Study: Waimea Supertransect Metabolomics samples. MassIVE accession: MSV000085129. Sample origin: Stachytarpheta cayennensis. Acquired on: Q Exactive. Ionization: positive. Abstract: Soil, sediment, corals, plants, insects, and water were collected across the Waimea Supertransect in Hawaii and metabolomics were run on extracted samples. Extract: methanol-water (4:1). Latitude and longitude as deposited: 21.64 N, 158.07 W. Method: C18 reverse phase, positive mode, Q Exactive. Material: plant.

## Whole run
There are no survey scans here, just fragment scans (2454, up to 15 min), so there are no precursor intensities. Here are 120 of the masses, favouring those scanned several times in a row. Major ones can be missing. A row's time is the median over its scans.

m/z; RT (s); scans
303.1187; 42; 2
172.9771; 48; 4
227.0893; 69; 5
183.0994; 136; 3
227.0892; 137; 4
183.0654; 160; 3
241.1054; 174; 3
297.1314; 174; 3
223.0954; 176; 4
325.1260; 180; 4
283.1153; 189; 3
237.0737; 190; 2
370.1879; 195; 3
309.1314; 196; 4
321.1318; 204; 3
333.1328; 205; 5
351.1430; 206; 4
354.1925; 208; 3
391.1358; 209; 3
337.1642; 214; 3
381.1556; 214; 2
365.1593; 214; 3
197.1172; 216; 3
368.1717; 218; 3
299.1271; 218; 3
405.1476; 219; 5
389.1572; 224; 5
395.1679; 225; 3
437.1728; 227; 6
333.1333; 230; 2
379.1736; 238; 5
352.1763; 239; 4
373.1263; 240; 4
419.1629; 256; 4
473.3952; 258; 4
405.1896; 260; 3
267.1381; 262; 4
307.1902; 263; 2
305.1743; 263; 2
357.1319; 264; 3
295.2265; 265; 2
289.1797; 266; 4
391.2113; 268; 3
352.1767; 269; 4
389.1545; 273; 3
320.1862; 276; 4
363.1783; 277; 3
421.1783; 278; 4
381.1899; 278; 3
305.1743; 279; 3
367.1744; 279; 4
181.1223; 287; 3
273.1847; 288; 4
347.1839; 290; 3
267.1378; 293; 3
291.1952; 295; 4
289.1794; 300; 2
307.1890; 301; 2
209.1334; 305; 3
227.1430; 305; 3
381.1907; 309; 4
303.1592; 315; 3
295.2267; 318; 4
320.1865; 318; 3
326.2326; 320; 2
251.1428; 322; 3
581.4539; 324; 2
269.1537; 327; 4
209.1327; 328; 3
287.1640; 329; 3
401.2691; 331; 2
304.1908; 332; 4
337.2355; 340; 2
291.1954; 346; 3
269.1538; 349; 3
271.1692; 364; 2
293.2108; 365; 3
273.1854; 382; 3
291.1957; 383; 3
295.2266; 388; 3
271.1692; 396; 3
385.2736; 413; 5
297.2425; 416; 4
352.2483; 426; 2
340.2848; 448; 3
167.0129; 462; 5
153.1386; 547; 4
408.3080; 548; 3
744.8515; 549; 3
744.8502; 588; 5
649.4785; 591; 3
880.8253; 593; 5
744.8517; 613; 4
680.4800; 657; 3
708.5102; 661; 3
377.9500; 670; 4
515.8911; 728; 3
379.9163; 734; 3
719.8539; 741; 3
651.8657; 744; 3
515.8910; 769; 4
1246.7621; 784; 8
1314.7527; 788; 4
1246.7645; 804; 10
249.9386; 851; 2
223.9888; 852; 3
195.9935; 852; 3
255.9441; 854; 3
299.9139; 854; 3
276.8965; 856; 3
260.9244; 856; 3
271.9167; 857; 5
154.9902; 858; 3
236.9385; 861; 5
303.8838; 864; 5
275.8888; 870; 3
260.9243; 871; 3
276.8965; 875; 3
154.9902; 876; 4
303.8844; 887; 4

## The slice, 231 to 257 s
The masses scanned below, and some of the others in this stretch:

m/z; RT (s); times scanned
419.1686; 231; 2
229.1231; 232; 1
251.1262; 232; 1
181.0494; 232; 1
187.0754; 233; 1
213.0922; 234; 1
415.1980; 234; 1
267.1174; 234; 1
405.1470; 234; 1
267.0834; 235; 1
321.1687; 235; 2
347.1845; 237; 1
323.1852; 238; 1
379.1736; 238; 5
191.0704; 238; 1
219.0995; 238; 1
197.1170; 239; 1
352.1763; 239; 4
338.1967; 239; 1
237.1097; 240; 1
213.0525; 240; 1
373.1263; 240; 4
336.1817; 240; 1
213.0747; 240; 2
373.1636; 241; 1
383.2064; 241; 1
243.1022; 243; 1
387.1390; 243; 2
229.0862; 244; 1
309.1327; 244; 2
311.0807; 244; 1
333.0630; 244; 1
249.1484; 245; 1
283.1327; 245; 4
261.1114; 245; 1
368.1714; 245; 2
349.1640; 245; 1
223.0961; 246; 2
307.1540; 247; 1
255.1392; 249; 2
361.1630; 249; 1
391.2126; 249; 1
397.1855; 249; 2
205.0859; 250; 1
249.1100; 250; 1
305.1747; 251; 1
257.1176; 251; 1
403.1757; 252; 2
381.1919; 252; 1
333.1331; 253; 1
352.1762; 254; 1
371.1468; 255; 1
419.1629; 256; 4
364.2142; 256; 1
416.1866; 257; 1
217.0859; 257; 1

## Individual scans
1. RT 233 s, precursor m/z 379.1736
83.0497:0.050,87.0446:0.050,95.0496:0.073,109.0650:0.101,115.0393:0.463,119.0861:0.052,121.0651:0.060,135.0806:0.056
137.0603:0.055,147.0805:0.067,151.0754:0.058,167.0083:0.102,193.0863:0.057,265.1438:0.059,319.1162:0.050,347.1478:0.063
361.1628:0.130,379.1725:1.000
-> Precursor loses H2O to 361.1628, CH4O to 347.1478. Fragments with one fitting formula: 135.0806 C9H11O+, 121.0651 C8H9O+, 119.0861 C9H11+, 115.0393 C5H7O3+, 109.0650 C7H9O+, 95.0496 C6H7O+, 87.0446 C4H7O2+, 83.0497 C5H7O+. Tentative formulas, best first: C18H28NaO7+, score 0.46.

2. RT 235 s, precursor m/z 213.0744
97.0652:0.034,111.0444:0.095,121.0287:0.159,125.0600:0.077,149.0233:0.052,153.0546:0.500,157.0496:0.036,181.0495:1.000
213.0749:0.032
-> Ion C10H13O5+, likely [M+H]+ of C10H12O5; structure open. Estimated probability 0.86.
Assigned peaks: 213.0749 = precursor | 181.0495 = C9H9O4+ (CH4O lost) | 153.0546 = C8H9O3+ (C2H4O2 lost) | 149.0233 = C8H5O3+ | 125.0600 = C7H9O2+ (C3H4O3 lost) | 121.0287 = C7H5O2+ (C3H8O3 lost) | 111.0444 = C6H7O2+

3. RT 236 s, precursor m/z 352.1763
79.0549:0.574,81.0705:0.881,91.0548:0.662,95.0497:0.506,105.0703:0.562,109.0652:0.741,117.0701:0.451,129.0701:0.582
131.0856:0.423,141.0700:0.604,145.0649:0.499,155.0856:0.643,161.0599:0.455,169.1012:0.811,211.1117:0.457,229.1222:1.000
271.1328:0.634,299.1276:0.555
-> Ion C18H26NO6+, likely [M+NH4]+ of C18H22O6; structure open. Estimated probability 0.78.
Assigned peaks: 299.1276 = C18H19O4+ (2 H2O + NH3 lost) | 271.1328 = C17H19O3+ | 229.1222 = C15H17O2+ | 211.1117 = C15H15O+ | 169.1012 = C13H13+ | 161.0599 = C10H9O2+ | 155.0856 = C12H11+ | 145.0649 = C10H9O+ | 141.0700 = C11H9+ | 131.0856 = C10H11+ | 129.0701 = C10H9+ | 117.0701 = C9H9+ | 109.0652 = C7H9O+ | 105.0703 = C8H9+ | 95.0497 = C6H7O+ | 91.0548 = C7H7+ | 81.0705 = C6H9+ | 79.0549 = C6H7+

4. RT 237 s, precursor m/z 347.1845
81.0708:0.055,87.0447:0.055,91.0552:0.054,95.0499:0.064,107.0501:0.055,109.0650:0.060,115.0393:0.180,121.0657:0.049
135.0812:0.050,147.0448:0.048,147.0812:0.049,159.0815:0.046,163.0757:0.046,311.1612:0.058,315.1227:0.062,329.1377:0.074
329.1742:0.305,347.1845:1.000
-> Tentative composition C20H27O5+. The call may need more than this one scan. Estimated probability 0.55.
Assigned peaks: 347.1845 = precursor | 329.1742 = C20H25O4+ (H2O lost) | 163.0757 = C10H11O2+ | 159.0815 = C11H11O+ | 147.0812 = C10H11O+ | 147.0448 = C9H7O2+ | 135.0812 = C9H11O+ | 121.0657 = C8H9O+ | 115.0393 = C5H7O3+ | 109.0650 = C7H9O+ | 107.0501 = C7H7O+ | 95.0499 = C6H7O+ | 91.0552 = C7H7+ | 87.0447 = C4H7O2+ | 81.0708 = C6H9+

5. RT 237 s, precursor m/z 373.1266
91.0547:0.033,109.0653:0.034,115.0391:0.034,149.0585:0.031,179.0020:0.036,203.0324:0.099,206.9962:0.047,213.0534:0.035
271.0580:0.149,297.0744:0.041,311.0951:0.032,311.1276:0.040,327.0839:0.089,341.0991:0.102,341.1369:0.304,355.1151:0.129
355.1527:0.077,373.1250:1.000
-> Fragments with one fitting formula: 115.0391 C5H7O3+, 109.0653 C7H9O+, 91.0547 C7H7+. Tentative formulas, best first: C18H22NaO7+, score 0.41.

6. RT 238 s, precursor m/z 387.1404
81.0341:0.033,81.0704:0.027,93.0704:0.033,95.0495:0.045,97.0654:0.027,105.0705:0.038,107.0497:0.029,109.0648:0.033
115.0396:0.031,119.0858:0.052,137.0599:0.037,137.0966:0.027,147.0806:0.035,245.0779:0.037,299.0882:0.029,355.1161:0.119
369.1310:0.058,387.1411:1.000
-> Tentative composition C19H24NaO7+. Another ion of the same compound would help confirm this. Estimated probability 0.70.
Assigned peaks: 387.1411 = precursor | 369.1310 = C19H22NaO6+ (H2O lost) | 355.1161 = C18H20NaO6+ (CH4O lost) | 245.0779 = C12H14NaO4+ | 147.0806 = C10H11O+ | 137.0966 = C9H13O+ | 137.0599 = C8H9O2+ | 119.0858 = C9H11+ | 115.0396 = C5H7O3+ | 109.0648 = C7H9O+ | 107.0497 = C7H7O+ | 105.0705 = C8H9+ | 97.0654 = C6H9O+ | 95.0495 = C6H7O+ | 93.0704 = C7H9+ | 81.0704 = C6H9+ | 81.0341 = C5H5O+

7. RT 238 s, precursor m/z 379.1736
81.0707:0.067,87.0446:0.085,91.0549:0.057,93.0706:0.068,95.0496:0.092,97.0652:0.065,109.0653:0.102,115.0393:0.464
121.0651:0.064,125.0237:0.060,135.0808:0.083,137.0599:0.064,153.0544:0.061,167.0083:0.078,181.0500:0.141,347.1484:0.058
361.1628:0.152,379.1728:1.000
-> Precursor loses H2O to 361.1628, CH4O to 347.1484. Fragments with one fitting formula: 135.0808 C9H11O+, 125.0237 C6H5O3+, 121.0651 C8H9O+, 115.0393 C5H7O3+, 109.0653 C7H9O+, 97.0652 C6H9O+, 95.0496 C6H7O+, 93.0706 C7H9+, 91.0549 C7H7+, 87.0446 C4H7O2+, 81.0707 C6H9+. Tentative formulas, best first: C18H28NaO7+, score 0.20.

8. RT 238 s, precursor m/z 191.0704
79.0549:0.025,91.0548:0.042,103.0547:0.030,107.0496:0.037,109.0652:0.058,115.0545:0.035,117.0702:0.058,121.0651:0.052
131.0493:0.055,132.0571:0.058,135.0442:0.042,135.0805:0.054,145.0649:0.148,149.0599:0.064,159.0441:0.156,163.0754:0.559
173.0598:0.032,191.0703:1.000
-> The ion is C11H11O3+. Estimated probability 1.00.
Assigned peaks: 191.0703 = precursor | 173.0598 = C11H9O2+ (H2O lost) | 163.0754 = C10H11O2+ (CO lost) | 159.0441 = C10H7O2+ (CH4O lost) | 149.0599 = C9H9O2+ (C2H2O lost) | 145.0649 = C10H9O+ (CH2O2 lost) | 135.0805 = C9H11O+ (C2O2 lost) | 135.0442 = C8H7O2+ (C3H4O lost) | 132.0571 = C9H8O+• | 131.0493 = C9H7O+ (C2H4O2 lost) | 121.0651 = C8H9O+ (C3H2O2 lost) | 117.0702 = C9H9+ (C2H2O3 lost) | 115.0545 = C9H7+ (C2H4O3 lost) | 109.0652 = C7H9O+ (C4H2O2 lost) | 107.0496 = C7H7O+ (C4H4O2 lost) | 103.0547 = C8H7+ (C3H4O3 lost) | 91.0548 = C7H7+ | 79.0549 = C6H7+

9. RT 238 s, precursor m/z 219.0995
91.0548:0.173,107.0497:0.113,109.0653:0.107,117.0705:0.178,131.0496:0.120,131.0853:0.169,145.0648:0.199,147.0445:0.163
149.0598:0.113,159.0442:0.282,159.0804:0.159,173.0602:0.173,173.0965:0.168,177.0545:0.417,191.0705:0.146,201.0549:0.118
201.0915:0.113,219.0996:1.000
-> Ion C11H16NaO3+, likely [M+Na]+ of C11H16O3; structure open. Another ion of the same compound would help confirm this. Estimated probability 0.72.
Assigned peaks: 219.0996 = precursor | 159.0804 = C11H11O+ | 149.0598 = C9H9O2+ | 145.0648 = C10H9O+ | 131.0853 = C10H11+ | 131.0496 = C9H7O+ | 117.0705 = C9H9+ | 109.0653 = C7H9O+ | 107.0497 = C7H7O+ | 91.0548 = C7H7+

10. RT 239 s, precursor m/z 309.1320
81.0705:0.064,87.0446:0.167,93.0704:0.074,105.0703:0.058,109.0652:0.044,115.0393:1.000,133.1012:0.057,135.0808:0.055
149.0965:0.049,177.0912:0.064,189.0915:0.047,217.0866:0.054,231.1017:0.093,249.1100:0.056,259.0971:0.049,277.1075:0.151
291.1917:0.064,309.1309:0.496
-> Tentative composition C14H22NaO6+. The call may need more than this one scan. Estimated probability 0.67.
Assigned peaks: 309.1309 = precursor | 249.1100 = C12H18NaO4+ (C2H4O2 lost) | 231.1017 = C14H15O3+ | 217.0866 = C13H13O3+ | 189.0915 = C12H13O2+ | 177.0912 = C11H13O2+ | 149.0965 = C10H13O+ | 135.0808 = C9H11O+ | 133.1012 = C10H13+ | 115.0393 = C5H7O3+ | 109.0652 = C7H9O+ | 105.0703 = C8H9+ | 93.0704 = C7H9+ | 87.0446 = C4H7O2+ | 81.0705 = C6H9+

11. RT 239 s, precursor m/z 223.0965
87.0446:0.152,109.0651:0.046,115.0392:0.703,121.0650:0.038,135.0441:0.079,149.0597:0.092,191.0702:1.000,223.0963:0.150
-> Ion C12H15O4+, likely [M+H]+ of C12H14O4; structure open. Estimated probability 0.98.
Assigned peaks: 223.0963 = precursor | 191.0702 = C11H11O3+ (CH4O lost) | 149.0597 = C9H9O2+ (C3H6O2 lost) | 135.0441 = C8H7O2+ (C4H8O2 lost) | 115.0392 = C5H7O3+ | 109.0651 = C7H9O+ | 87.0446 = C4H7O2+

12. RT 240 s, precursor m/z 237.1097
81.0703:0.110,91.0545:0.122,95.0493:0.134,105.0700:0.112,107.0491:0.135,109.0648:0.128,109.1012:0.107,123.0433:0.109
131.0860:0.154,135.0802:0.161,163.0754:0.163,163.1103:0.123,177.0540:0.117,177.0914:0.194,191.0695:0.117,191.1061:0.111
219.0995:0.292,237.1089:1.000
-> Tentative composition C11H18NaO4+. The call may need more than this one scan. Estimated probability 0.68.
Assigned peaks: 237.1089 = precursor | 219.0995 = C11H16NaO3+ (H2O lost) | 177.0914 = C11H13O2+ | 163.1103 = C9H16NaO+ (C2H2O3 lost) | 163.0754 = C10H11O2+ | 135.0802 = C9H11O+ | 131.0860 = C10H11+ | 109.1012 = C8H13+ | 109.0648 = C7H9O+ | 107.0491 = C7H7O+ | 105.0700 = C8H9+ | 95.0493 = C6H7O+ | 91.0545 = C7H7+ | 81.0703 = C6H9+

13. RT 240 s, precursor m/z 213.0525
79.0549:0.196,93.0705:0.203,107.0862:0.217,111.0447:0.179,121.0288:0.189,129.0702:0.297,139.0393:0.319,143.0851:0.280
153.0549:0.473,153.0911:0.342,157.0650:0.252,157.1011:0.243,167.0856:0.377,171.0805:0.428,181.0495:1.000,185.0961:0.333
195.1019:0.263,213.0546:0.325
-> The ion is C11H10NaO3+. Another ion of the same compound would help confirm this.

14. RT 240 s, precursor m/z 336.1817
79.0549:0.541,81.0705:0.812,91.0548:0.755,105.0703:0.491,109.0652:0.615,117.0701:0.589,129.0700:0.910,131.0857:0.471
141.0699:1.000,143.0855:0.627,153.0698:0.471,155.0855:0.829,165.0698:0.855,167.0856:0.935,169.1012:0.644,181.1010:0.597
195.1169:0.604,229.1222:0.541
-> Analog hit: Perymeniolide | C=C1C(=O)OC2C=C(COC(C)=O)CCC=C(CO)CCC12 | [M+NH4]+ | delta +12.0000 | +C. Formula C18H22O5, [M+NH4]+. The scaffold is a hypothesis.
Assigned peaks: 195.1169 = C15H15+ | 181.1010 = C14H13+ | 169.1012 = C13H13+ | 167.0856 = C13H11+ | 165.0698 = C13H9+ | 155.0855 = C12H11+ | 153.0698 = C12H9+ | 143.0855 = C11H11+ | 141.0699 = C11H9+ | 131.0857 = C10H11+ | 129.0700 = C10H9+ | 117.0701 = C9H9+ | 105.0703 = C8H9+ | 91.0548 = C7H7+ | 81.0705 = C6H9+ | 79.0549 = C6H7+

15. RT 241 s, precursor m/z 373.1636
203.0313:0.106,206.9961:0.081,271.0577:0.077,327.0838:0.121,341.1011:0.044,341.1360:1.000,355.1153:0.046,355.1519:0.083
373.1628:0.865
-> Tentative formulas, best first: C14H30O9P+, score 0.23.

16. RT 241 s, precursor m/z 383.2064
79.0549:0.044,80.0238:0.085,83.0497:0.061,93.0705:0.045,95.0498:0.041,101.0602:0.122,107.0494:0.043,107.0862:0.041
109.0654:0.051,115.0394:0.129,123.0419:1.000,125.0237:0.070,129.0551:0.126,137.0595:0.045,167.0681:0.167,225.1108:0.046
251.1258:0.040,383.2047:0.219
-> Tentative composition C20H31O7+. Another ion of the same compound would help confirm this. Some main peaks are unassigned, so the spectrum may be mixed.

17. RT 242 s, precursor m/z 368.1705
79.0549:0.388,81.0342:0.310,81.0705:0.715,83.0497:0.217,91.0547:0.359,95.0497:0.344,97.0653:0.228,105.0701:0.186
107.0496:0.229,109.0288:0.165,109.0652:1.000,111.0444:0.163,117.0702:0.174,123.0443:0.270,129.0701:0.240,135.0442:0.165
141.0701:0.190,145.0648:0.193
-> Tentative formulas, best first: C18H26NO7+, score 0.84. Assuming C18H26NO7+: fragment formulas: 145.0648 C10H9O+, 141.0701 C11H9+, 135.0442 C8H7O2+, 129.0701 C10H9+, 123.0443 C7H7O2+, 117.0702 C9H9+, 111.0444 C6H7O2+, 109.0652 C7H9O+, 109.0288 C6H5O2+, 107.0496 C7H7O+, 105.0701 C8H9+, 97.0653 C6H9O+, 95.0497 C6H7O+, 91.0547 C7H7+, 83.0497 C5H7O+, 81.0705 C6H9+, 81.0342 C5H5O+, 79.0549 C6H7+. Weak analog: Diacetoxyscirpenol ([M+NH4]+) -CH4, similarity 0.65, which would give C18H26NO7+.

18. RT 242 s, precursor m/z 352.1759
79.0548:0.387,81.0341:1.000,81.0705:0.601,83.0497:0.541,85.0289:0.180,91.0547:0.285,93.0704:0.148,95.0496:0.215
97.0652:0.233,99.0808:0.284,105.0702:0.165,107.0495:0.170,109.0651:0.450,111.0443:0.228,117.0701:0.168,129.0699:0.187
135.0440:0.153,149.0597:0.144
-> Ion C18H26NO6+, likely [M+NH4]+ of C18H22O6; structure open. Estimated probability 0.76.
Assigned peaks: 149.0597 = C9H9O2+ | 135.0440 = C8H7O2+ | 129.0699 = C10H9+ | 117.0701 = C9H9+ | 111.0443 = C6H7O2+ | 109.0651 = C7H9O+ | 107.0495 = C7H7O+ | 105.0702 = C8H9+ | 99.0808 = C6H11O+ | 97.0652 = C6H9O+ | 95.0496 = C6H7O+ | 93.0704 = C7H9+ | 91.0547 = C7H7+ | 85.0289 = C4H5O2+ | 83.0497 = C5H7O+ | 81.0705 = C6H9+ | 81.0341 = C5H5O+ | 79.0548 = C6H7+

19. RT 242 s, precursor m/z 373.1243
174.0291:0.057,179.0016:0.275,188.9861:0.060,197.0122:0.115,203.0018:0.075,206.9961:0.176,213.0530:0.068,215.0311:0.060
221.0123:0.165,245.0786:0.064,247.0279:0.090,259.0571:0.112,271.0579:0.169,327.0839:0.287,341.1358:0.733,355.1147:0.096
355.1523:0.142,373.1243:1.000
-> Precursor loses H2O to 355.1147, C2H6O to 327.0839.

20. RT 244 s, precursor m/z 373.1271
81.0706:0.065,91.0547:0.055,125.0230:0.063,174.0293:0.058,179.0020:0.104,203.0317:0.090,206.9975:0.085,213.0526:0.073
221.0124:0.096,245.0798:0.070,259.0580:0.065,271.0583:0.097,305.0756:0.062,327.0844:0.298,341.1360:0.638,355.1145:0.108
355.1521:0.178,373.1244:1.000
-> Fragments with one fitting formula: 91.0547 C7H7+, 81.0706 C6H9+. Tentative formulas, best first: C13H26O10P+, score 0.31.

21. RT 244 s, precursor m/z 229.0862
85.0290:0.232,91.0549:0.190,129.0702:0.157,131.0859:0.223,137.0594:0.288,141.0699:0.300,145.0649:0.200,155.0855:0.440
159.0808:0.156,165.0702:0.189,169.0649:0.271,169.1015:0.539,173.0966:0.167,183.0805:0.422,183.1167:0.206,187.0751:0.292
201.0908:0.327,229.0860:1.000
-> The ion is C14H13O3+. Estimated probability 0.99.
Assigned peaks: 229.0860 = precursor | 201.0908 = C13H13O2+ (CO lost) | 187.0751 = C12H11O2+ (C2H2O lost) | 183.0805 = C13H11O+ (CH2O2 lost) | 173.0966 = C12H13O+ (C2O2 lost) | 169.0649 = C12H9O+ (C2H4O2 lost) | 165.0702 = C13H9+ (CH2O2 + H2O lost) | 159.0808 = C11H11O+ (C3H2O2 lost) | 155.0855 = C12H11+ (C2H2O3 lost) | 145.0649 = C10H9O+ (C4H4O2 lost) | 141.0699 = C11H9+ (C3H4O3 lost) | 137.0594 = C8H9O2+ (C6H4O lost) | 131.0859 = C10H11+ (C4H2O3 lost) | 129.0702 = C10H9+ | 91.0549 = C7H7+ | 85.0290 = C4H5O2+

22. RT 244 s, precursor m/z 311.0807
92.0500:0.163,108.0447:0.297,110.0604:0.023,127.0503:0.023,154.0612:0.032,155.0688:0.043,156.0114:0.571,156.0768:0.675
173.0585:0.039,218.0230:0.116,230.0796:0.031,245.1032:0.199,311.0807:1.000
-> Neutral formula C12H14N4O4S ([M+H]+); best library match Sulfadimethoxine, SMILES COc1cc(NS(=O)(=O)c2ccc(N)cc2)nc(OC)n1. Belongs to Benzenoids > Benzene and substituted derivatives.
Assigned peaks: 311.0807 = precursor | 245.1032 = C12H13N4O2+ (H2O2S lost) | 218.0230 = C6H8N3O4S+ (C6H7N lost) | 156.0768 = C6H10N3O2+ | 156.0114 = C6H6NO2S+ | 154.0612 = C6H8N3O2+ | 127.0503 = C5H7N2O2+ | 110.0604 = C6H8NO+ | 108.0447 = C6H6NO+ | 92.0500 = C6H6N+

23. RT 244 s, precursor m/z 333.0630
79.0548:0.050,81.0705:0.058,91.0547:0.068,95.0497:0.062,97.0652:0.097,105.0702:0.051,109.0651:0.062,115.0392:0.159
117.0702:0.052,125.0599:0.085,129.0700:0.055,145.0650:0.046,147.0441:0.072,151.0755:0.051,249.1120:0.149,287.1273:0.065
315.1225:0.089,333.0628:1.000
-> Elutes with scan 22, and together they fit one molecule, C12H14N4O4S, as [M+H]+ there and [M+Na]+ here. Likely Sulfadimethoxine, COc1cc(NS(=O)(=O)c2ccc(N)cc2)nc(OC)n1 or a close isomer (C12H14N4O4S, [M+Na]+). Another ion of the same compound would help confirm this. Estimated probability 0.72.
Assigned peaks: 333.0628 = precursor | 151.0755 = C9H11O2+ | 147.0441 = C9H7O2+ | 145.0650 = C10H9O+ | 129.0700 = C10H9+ | 125.0599 = C7H9O2+ | 117.0702 = C9H9+ | 115.0392 = C5H7O3+ | 109.0651 = C7H9O+ | 105.0702 = C8H9+ | 97.0652 = C6H9O+ | 95.0497 = C6H7O+ | 91.0547 = C7H7+ | 81.0705 = C6H9+ | 79.0548 = C6H7+

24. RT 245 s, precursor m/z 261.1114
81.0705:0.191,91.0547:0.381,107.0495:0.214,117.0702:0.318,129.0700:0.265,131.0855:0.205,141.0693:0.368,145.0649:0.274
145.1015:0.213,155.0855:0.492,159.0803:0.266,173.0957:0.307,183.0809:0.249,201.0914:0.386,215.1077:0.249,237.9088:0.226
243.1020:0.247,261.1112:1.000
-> The ion is C15H17O4+. Estimated probability 0.98.
Assigned peaks: 261.1112 = precursor | 243.1020 = C15H15O3+ (H2O lost) | 215.1077 = C14H15O2+ (CH2O2 lost) | 201.0914 = C13H13O2+ (C2H4O2 lost) | 183.0809 = C13H11O+ (C2H6O3 lost) | 173.0957 = C12H13O+ (C3H4O3 lost) | 159.0803 = C11H11O+ | 155.0855 = C12H11+ | 145.1015 = C11H13+ | 145.0649 = C10H9O+ | 141.0693 = C11H9+ | 131.0855 = C10H11+ | 129.0700 = C10H9+ | 117.0702 = C9H9+ | 107.0495 = C7H7O+ | 91.0547 = C7H7+ | 81.0705 = C6H9+

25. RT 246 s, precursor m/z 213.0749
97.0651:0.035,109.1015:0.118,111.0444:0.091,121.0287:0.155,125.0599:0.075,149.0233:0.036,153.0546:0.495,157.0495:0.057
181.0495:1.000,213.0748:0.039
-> Ion C10H13O5+, likely [M+H]+ of C10H12O5; structure open. Estimated probability 0.85.
Assigned peaks: 213.0748 = precursor | 181.0495 = C9H9O4+ (CH4O lost) | 157.0495 = C7H9O4+ (C3H4O lost) | 153.0546 = C8H9O3+ (C2H4O2 lost) | 125.0599 = C7H9O2+ (C3H4O3 lost) | 121.0287 = C7H5O2+ (C3H8O3 lost) | 111.0444 = C6H7O2+

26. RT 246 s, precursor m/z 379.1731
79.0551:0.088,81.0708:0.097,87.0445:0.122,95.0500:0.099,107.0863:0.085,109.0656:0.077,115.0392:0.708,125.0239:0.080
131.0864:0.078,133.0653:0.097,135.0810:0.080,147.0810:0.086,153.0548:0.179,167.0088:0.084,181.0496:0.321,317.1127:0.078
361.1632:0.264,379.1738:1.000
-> Tentative composition C20H27O7+. A better scan would help confirm this. Estimated probability 0.84.
Assigned peaks: 379.1738 = precursor | 181.0496 = C9H9O4+ | 153.0548 = C8H9O3+ | 147.0810 = C10H11O+ | 135.0810 = C9H11O+ | 133.0653 = C9H9O+ | 131.0864 = C10H11+ | 125.0239 = C6H5O3+ | 115.0392 = C5H7O3+ | 109.0656 = C7H9O+ | 107.0863 = C8H11+ | 95.0500 = C6H7O+ | 87.0445 = C4H7O2+ | 81.0708 = C6H9+ | 79.0551 = C6H7+

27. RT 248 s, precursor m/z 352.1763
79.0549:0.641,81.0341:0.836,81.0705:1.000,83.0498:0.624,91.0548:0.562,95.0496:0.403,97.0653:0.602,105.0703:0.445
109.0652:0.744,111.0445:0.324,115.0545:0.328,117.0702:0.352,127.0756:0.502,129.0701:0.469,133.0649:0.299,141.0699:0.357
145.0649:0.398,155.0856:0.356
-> Ion C18H26NO6+, likely [M+NH4]+ of C18H22O6; structure open. Estimated probability 0.76.
Assigned peaks: 155.0856 = C12H11+ | 145.0649 = C10H9O+ | 141.0699 = C11H9+ | 133.0649 = C9H9O+ | 129.0701 = C10H9+ | 127.0756 = C7H11O2+ | 117.0702 = C9H9+ | 115.0545 = C9H7+ | 111.0445 = C6H7O2+ | 109.0652 = C7H9O+ | 105.0703 = C8H9+ | 97.0653 = C6H9O+ | 95.0496 = C6H7O+ | 91.0548 = C7H7+ | 83.0498 = C5H7O+ | 81.0705 = C6H9+ | 81.0341 = C5H5O+ | 79.0549 = C6H7+

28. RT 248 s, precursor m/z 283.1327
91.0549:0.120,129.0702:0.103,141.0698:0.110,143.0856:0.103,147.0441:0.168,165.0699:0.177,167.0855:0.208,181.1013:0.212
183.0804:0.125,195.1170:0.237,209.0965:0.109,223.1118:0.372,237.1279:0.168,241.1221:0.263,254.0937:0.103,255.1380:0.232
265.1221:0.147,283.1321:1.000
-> The ion is C18H19O3+. Estimated probability 0.99.
Assigned peaks: 283.1321 = precursor | 265.1221 = C18H17O2+ (H2O lost) | 255.1380 = C17H19O2+ (CO lost) | 254.0937 = C16H14O3+• | 241.1221 = C16H17O2+ (C2H2O lost) | 237.1279 = C17H17O+ (CH2O2 lost) | 223.1118 = C16H15O+ (C2H4O2 lost) | 209.0965 = C15H13O+ (C3H6O2 lost) | 195.1170 = C15H15+ (C3H4O3 lost) | 183.0804 = C13H11O+ | 181.1013 = C14H13+ | 167.0855 = C13H11+ | 165.0699 = C13H9+ | 147.0441 = C9H7O2+ | 143.0856 = C11H11+ | 141.0698 = C11H9+ | 129.0702 = C10H9+ | 91.0549 = C7H7+

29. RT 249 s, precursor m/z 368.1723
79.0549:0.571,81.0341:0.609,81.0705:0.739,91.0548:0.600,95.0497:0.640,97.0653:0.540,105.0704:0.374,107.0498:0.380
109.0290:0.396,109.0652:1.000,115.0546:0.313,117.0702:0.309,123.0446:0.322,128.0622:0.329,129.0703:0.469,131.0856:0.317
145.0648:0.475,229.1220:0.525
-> Fragments with one fitting formula: 131.0856 C10H11+, 129.0703 C10H9+, 123.0446 C7H7O2+, 117.0702 C9H9+, 115.0546 C9H7+, 109.0652 C7H9O+, 109.0290 C6H5O2+, 107.0498 C7H7O+, 105.0704 C8H9+, 97.0653 C6H9O+, 95.0497 C6H7O+, 91.0548 C7H7+, 81.0705 C6H9+, 81.0341 C5H5O+, 79.0549 C6H7+. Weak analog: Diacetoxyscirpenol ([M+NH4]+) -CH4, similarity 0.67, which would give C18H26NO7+.

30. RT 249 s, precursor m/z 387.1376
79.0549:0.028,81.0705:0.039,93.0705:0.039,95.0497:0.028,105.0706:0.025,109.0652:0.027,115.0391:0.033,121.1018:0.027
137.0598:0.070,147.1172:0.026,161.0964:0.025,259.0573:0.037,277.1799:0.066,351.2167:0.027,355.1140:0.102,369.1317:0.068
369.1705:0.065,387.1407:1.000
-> Fragments with one fitting formula: 147.1172 C11H15+, 121.1018 C9H13+, 115.0391 C5H7O3+, 109.0652 C7H9O+, 105.0706 C8H9+, 95.0497 C6H7O+, 93.0705 C7H9+, 81.0705 C6H9+, 79.0549 C6H7+.

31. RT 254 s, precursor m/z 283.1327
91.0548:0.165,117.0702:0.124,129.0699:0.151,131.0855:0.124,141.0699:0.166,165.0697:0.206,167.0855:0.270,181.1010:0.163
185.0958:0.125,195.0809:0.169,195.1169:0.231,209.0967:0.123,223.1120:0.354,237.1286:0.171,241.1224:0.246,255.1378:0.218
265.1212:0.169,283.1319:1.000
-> The ion is C18H19O3+. Estimated probability 0.99.
Assigned peaks: 283.1319 = precursor | 255.1378 = C17H19O2+ (CO lost) | 241.1224 = C16H17O2+ (C2H2O lost) | 237.1286 = C17H17O+ (CH2O2 lost) | 223.1120 = C16H15O+ (C2H4O2 lost) | 209.0967 = C15H13O+ (C3H6O2 lost) | 195.1169 = C15H15+ (C3H4O3 lost) | 195.0809 = C14H11O+ (C4H8O2 lost) | 185.0958 = C13H13O+ (C5H6O2 lost) | 181.1010 = C14H13+ | 167.0855 = C13H11+ | 165.0697 = C13H9+ | 141.0699 = C11H9+ | 131.0855 = C10H11+ | 129.0699 = C10H9+ | 117.0702 = C9H9+ | 91.0548 = C7H7+

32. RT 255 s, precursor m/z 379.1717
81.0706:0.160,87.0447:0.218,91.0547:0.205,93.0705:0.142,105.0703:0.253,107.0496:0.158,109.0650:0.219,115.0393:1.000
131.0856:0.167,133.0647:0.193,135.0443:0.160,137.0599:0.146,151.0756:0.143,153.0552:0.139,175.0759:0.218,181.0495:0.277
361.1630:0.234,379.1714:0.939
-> Precursor loses H2O to 361.1630. Tentative formulas, best first: C15H27N2O9+, score 0.68. If right, neutral C15H26N2O9, [M+H]+. Assuming C15H27N2O9+: peaks explained: 361.1630 C15H25N2O8+, 181.0495 C9H9O4+, 175.0759 C11H11O2+, 153.0552 C8H9O3+, 151.0756 C9H11O2+, 137.0599 C8H9O2+, 135.0443 C8H7O2+, 133.0647 C9H9O+, 131.0856 C10H11+, 115.0393 C5H7O3+, 109.0650 C7H9O+, 107.0496 C7H7O+, 105.0703 C8H9+, 93.0705 C7H9+, 91.0547 C7H7+, 87.0447 C4H7O2+, 81.0706 C6H9+.

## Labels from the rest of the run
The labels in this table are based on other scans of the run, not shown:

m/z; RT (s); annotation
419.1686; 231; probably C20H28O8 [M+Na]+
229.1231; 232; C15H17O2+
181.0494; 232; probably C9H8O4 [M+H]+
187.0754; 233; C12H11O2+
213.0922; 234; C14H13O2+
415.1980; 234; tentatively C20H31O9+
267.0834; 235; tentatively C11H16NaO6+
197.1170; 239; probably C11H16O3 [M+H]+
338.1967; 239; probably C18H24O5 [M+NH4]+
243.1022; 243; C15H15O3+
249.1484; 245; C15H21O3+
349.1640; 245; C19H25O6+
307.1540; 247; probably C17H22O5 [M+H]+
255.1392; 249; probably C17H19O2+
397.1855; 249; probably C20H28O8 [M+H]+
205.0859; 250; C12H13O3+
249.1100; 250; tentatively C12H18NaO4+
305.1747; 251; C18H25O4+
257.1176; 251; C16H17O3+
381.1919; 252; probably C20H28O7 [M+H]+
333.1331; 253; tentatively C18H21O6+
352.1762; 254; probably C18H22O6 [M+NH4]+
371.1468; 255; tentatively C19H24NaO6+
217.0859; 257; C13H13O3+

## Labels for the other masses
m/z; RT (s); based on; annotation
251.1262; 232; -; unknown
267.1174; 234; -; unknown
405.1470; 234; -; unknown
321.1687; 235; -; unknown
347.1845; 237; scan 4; tentatively C20H27O5+
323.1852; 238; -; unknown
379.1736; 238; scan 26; tentatively C20H27O7+
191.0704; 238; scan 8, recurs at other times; C11H11O3+ (perhaps background, or a peak's tail)
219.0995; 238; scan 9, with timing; probably [M+Na]+ of the molecule that gives 197.1170 (C11H16O3)
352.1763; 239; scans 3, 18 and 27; probably C18H22O6 [M+NH4]+
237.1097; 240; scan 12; tentatively C11H18NaO4+
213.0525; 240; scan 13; probably C11H10NaO3+
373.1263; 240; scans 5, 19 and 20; unknown
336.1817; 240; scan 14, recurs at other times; probably C18H22O5 [M+NH4]+ (perhaps background, or a peak's tail)
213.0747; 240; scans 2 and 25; probably C10H12O5 [M+H]+
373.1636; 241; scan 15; unknown
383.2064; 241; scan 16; tentatively C20H31O7+ (the spectrum may be mixed)
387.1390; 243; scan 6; tentatively C19H24NaO7+
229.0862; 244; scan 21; C14H13O3+
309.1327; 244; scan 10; tentatively C14H22NaO6+
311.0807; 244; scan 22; putatively Sulfadimethoxine, C12H14N4O4S [M+H]+, often an added standard
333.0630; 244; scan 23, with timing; probably [M+Na]+ of the molecule that gives 311.0807 (putatively Sulfadimethoxine), often an added standard
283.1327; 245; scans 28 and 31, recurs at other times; C18H19O3+ (perhaps background, or a peak's tail)
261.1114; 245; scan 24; C15H17O4+
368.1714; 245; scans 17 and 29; unknown
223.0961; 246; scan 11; probably C12H14O4 [M+H]+
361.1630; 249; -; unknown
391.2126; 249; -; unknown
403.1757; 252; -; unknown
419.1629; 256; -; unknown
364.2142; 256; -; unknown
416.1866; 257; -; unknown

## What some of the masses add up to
- At 239 s, 2 masses probably come from one molecule, C11H16O3: 197.1170 [M+H]+ and 219.0995 [M+Na]+.
- At 244 s, 2 masses probably come from one molecule, putatively Sulfadimethoxine (C12H14N4O4S), often an added standard: 311.0807 [M+H]+ and 333.0630 [M+Na]+.